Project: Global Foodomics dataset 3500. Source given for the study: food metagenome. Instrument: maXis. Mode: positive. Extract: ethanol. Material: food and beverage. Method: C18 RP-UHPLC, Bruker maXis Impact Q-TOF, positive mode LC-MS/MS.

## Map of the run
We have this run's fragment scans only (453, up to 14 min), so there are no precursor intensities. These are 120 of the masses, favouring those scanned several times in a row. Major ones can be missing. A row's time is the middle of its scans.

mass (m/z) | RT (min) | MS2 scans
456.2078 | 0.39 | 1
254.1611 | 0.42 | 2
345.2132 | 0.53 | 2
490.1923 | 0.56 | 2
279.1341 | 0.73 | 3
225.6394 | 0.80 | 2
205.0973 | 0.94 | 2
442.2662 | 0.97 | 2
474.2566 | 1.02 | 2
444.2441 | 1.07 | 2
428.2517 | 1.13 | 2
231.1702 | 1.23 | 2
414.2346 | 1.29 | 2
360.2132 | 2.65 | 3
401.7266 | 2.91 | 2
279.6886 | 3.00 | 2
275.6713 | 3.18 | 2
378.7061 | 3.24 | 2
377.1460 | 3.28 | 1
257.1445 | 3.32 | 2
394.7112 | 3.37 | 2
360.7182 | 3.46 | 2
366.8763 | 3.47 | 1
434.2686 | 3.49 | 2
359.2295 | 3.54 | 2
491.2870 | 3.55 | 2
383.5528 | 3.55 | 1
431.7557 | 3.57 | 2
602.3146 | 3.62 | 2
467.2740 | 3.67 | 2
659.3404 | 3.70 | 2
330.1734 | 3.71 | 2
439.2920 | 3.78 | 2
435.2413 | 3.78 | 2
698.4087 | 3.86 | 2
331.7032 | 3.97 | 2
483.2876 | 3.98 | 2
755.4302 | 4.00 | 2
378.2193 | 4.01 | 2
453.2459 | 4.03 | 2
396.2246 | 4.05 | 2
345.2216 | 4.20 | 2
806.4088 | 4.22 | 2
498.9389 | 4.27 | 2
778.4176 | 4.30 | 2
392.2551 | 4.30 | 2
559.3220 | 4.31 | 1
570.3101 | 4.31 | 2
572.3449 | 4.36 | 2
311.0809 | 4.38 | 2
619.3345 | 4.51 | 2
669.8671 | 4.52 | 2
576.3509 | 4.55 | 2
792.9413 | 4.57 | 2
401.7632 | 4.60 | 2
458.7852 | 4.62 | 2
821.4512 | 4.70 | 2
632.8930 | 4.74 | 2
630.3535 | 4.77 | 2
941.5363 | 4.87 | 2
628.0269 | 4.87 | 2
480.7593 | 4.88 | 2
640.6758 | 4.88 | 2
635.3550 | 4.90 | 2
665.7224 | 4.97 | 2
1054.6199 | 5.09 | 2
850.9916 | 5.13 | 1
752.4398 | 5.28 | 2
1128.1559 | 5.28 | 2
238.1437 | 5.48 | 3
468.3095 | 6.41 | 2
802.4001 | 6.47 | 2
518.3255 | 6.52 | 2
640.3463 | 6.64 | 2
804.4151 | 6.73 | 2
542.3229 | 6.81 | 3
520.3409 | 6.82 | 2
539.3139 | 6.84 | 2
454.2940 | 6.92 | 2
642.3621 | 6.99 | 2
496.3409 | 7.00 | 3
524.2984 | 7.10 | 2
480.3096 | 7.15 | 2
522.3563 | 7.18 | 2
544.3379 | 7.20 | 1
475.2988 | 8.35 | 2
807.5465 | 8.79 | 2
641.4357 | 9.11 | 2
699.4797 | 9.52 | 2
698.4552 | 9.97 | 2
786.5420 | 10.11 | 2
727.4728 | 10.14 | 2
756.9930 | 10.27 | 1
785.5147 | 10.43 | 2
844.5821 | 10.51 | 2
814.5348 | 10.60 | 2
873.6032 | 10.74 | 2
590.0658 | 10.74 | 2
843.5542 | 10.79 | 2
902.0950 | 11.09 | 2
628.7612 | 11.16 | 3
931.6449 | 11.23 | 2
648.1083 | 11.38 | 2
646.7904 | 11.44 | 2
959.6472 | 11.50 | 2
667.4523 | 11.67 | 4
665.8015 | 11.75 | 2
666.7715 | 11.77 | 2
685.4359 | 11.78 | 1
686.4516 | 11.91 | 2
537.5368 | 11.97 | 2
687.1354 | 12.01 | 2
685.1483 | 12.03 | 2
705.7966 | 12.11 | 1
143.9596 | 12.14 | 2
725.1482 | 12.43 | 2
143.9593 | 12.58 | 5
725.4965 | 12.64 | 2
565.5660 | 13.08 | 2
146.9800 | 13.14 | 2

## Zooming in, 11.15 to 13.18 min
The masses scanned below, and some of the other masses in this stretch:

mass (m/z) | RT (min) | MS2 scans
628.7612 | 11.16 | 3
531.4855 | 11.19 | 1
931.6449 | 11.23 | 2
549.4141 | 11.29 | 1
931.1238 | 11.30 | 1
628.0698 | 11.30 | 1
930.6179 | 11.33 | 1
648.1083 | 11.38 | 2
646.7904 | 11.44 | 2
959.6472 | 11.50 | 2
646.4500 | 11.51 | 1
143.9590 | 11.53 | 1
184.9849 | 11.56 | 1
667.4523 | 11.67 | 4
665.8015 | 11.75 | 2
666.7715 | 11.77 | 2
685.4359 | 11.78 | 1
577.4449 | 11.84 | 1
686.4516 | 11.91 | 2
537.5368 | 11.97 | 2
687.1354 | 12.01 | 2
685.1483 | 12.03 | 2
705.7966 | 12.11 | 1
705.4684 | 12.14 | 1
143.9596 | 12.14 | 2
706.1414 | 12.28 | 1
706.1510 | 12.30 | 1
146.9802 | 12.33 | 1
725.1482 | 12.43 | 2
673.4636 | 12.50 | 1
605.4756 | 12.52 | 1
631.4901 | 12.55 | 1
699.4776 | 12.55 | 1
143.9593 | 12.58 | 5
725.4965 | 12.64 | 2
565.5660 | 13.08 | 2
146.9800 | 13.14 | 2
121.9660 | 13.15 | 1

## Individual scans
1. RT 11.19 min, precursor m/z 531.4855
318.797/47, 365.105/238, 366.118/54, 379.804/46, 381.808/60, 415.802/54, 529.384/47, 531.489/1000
Composition C32H64N2NaO2+; not identified further. Another ion of the same compound would help confirm this.

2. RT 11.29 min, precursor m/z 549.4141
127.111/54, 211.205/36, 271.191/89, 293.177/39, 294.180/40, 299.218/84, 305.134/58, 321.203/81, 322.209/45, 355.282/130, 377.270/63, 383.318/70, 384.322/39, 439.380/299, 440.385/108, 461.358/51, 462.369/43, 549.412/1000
Best ion formula, uncertain: C31H58NaO6+.
Assigned peaks: 549.412 C31H58NaO6+ (precursor) | 461.358 C27H50NaO4+ | 439.380 C27H51O4+ | 355.282 C19H40NaO4+ | 321.203 C17H30NaO4+ | 299.218 C15H32NaO4+ | 293.177 C17H25O4+ | 271.191 C15H27O4+ | 211.205 C14H27O+

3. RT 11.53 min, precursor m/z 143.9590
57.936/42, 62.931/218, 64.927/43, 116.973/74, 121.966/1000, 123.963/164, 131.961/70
Reads as inorganic or metal-containing ion. (p = 0.80)

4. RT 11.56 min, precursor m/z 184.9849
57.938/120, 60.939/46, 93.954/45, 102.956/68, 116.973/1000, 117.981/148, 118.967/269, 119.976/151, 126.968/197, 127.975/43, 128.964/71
Reads as inorganic or metal-containing ion. (p = 0.80)

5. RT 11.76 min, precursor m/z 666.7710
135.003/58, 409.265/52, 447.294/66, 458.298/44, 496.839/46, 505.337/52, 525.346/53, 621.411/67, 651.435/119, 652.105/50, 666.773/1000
Reads as inorganic or metal-containing ion. A better scan would help confirm this. (p = 0.65)

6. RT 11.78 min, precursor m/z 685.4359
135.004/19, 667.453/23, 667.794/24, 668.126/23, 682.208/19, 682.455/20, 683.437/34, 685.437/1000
Composition C42H63NaO4P+; not identified further. Another ion of the same compound would help confirm this.

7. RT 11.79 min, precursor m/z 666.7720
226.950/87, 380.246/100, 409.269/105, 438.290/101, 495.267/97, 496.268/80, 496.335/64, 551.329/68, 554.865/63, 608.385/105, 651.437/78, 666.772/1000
Reads as inorganic or metal-containing ion. A better scan would help confirm this. (p = 0.74)

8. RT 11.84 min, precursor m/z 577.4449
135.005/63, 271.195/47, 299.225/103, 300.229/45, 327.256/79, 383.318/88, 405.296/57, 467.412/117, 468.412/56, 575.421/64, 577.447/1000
Best ion formula, uncertain: C33H62NaO6+. A better scan would help confirm this.

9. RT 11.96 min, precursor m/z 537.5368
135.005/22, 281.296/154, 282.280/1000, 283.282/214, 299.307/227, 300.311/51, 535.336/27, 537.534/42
[M+H]+ of C34H68N2O2; a weak lead is N-[2-(hexadecanoylamino)ethyl]hexadecanamide, CCCCCCCCCCCCCCCC(=O)NCCNC(=O)CCCCCCCCCCCCCCC or something close to it. (p = 0.68). Likely class: Fatty Acyls.
Assigned peaks: 537.534 C34H69N2O2+ (precursor) | 299.307 C18H39N2O+ | 282.280 C18H36NO+ | 281.296 C18H37N2+

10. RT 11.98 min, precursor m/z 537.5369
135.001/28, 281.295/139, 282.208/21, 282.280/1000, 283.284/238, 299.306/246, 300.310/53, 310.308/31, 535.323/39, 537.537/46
[M+H]+ of C34H68N2O2; a weak lead is N-[2-(hexadecanoylamino)ethyl]hexadecanamide, CCCCCCCCCCCCCCCC(=O)NCCNC(=O)CCCCCCCCCCCCCCC or something close to it. (p = 0.68). Likely class: Fatty Acyls.
Assigned peaks: 537.537 C34H69N2O2+ (precursor) | 299.306 C18H39N2O+ | 282.280 C18H36NO+ | 281.295 C18H37N2+

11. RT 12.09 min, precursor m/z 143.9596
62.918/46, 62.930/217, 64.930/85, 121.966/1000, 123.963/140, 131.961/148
Reads as inorganic or metal-containing ion. (p = 0.80)

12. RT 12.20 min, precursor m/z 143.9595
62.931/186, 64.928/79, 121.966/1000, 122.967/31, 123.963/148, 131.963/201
Reads as inorganic or metal-containing ion. (p = 0.80)

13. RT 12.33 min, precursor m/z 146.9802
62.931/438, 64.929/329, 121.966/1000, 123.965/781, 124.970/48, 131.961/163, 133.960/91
Reads as inorganic or metal-containing ion. (p = 0.80)

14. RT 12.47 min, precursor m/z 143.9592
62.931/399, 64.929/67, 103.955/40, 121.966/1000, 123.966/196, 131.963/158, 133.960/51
Reads as inorganic or metal-containing ion. (p = 0.80)

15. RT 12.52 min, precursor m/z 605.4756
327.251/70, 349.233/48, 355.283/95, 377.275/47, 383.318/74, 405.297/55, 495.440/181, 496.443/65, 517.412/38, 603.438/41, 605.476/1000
Best ion formula, uncertain: C35H66NaO6+.
Assigned peaks: 605.476 C35H66NaO6+ (precursor) | 405.297 C23H42NaO4+ | 383.318 C23H43O4+ | 327.251 C17H36NaO4+

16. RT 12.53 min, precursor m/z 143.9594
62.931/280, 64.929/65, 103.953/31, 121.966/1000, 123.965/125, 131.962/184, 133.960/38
Reads as inorganic or metal-containing ion. (p = 0.80)

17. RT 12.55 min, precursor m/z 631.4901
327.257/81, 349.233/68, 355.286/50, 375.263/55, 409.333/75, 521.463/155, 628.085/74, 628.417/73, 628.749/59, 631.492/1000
Best ion formula, uncertain: C37H68NaO6+. A better scan would help confirm this.

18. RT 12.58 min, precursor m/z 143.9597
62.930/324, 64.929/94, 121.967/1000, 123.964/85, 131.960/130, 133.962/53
Reads as inorganic or metal-containing ion. (p = 0.80)

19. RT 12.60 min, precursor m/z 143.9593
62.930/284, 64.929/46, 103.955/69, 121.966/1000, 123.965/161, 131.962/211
Reads as inorganic or metal-containing ion. (p = 0.80)

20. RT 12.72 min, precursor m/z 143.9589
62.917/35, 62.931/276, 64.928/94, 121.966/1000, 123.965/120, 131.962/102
Reads as inorganic or metal-containing ion. (p = 0.80)

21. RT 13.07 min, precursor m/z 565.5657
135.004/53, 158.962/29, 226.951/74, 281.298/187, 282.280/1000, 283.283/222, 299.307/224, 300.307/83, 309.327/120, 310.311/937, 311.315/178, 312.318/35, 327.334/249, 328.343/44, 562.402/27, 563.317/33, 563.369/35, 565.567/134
Likely N-[2-(hexadecanoylamino)ethyl]octadecanamide, CCCCCCCCCCCCCCCCCC(=O)NCCNC(=O)CCCCCCCCCCCCCCC or a close isomer (C36H72N2O2, [M+H]+). (p = 0.71). Likely class: Fatty Acyls. A better scan would help confirm this.
Assigned peaks: 565.567 C36H73N2O2+ (precursor) | 310.311 C20H40NO+ | 309.327 C20H41N2+ | 299.307 C18H39N2O+ | 282.280 C18H36NO+

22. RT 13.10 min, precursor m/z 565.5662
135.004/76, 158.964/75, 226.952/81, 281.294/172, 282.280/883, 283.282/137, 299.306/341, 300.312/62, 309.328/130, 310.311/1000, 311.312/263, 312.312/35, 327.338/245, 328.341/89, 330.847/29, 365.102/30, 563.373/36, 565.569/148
[M+H]+ of C36H72N2O2; a weak lead is N-[2-(hexadecanoylamino)ethyl]octadecanamide, CCCCCCCCCCCCCCCCCC(=O)NCCNC(=O)CCCCCCCCCCCCCCC or something close to it. (p = 0.55). Likely class: Fatty Acyls.
Assigned peaks: 565.569 C36H73N2O2+ (precursor) | 327.338 C20H43N2O+ | 310.311 C20H40NO+ | 309.328 C20H41N2+ | 299.306 C18H39N2O+ | 282.280 C18H36NO+ | 281.294 C18H37N2+

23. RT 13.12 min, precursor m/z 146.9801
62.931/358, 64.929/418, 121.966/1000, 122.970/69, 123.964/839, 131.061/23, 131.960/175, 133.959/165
Reads as inorganic or metal-containing ion. (p = 0.80)

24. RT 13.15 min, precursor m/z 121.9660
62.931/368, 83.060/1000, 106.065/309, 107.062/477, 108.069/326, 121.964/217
Reads as inorganic or metal-containing ion. A better scan would help confirm this. (p = 0.74)

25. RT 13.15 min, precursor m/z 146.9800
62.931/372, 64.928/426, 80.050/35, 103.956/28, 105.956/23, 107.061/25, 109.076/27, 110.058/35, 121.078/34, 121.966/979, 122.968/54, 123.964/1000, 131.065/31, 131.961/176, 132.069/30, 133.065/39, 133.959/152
Reads as inorganic or metal-containing ion. (p = 0.80)

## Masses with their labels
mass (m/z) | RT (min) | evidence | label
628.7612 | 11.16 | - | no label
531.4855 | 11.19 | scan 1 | probably C32H64N2NaO2+
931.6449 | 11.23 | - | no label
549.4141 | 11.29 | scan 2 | tentatively C31H58NaO6+
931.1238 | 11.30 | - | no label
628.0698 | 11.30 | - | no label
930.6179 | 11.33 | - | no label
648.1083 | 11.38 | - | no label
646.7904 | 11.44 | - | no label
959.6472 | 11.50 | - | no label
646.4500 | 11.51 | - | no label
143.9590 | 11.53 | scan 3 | probably an inorganic or metal-containing ion
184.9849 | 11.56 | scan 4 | probably an inorganic or metal-containing ion
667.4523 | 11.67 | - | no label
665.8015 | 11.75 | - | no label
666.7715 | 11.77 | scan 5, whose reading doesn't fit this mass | no label
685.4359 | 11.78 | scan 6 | probably C42H63NaO4P+
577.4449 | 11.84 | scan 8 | tentatively C33H62NaO6+
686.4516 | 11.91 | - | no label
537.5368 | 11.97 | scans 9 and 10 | tentatively N-[2-(hexadecanoylamino)ethyl]hexadecanamide or an isomer, C34H68N2O2 [M+H]+, usually a lab contaminant
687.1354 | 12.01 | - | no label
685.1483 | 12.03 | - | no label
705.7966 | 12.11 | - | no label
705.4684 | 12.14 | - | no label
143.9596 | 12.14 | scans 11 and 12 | probably an inorganic or metal-containing ion
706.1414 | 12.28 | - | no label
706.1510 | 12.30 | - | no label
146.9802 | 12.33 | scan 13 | probably an inorganic or metal-containing ion
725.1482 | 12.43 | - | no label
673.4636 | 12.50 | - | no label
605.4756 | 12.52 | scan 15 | tentatively C35H66NaO6+
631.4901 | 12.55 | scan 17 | tentatively C37H68NaO6+
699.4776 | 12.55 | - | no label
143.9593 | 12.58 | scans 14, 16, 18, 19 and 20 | probably an inorganic or metal-containing ion
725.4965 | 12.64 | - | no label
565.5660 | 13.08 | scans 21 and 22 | likely N-[2-(hexadecanoylamino)ethyl]octadecanamide or an isomer, C36H72N2O2 [M+H]+, usually a lab contaminant
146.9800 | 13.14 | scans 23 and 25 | probably an inorganic or metal-containing ion
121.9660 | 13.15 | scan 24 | probably an inorganic or metal-containing ion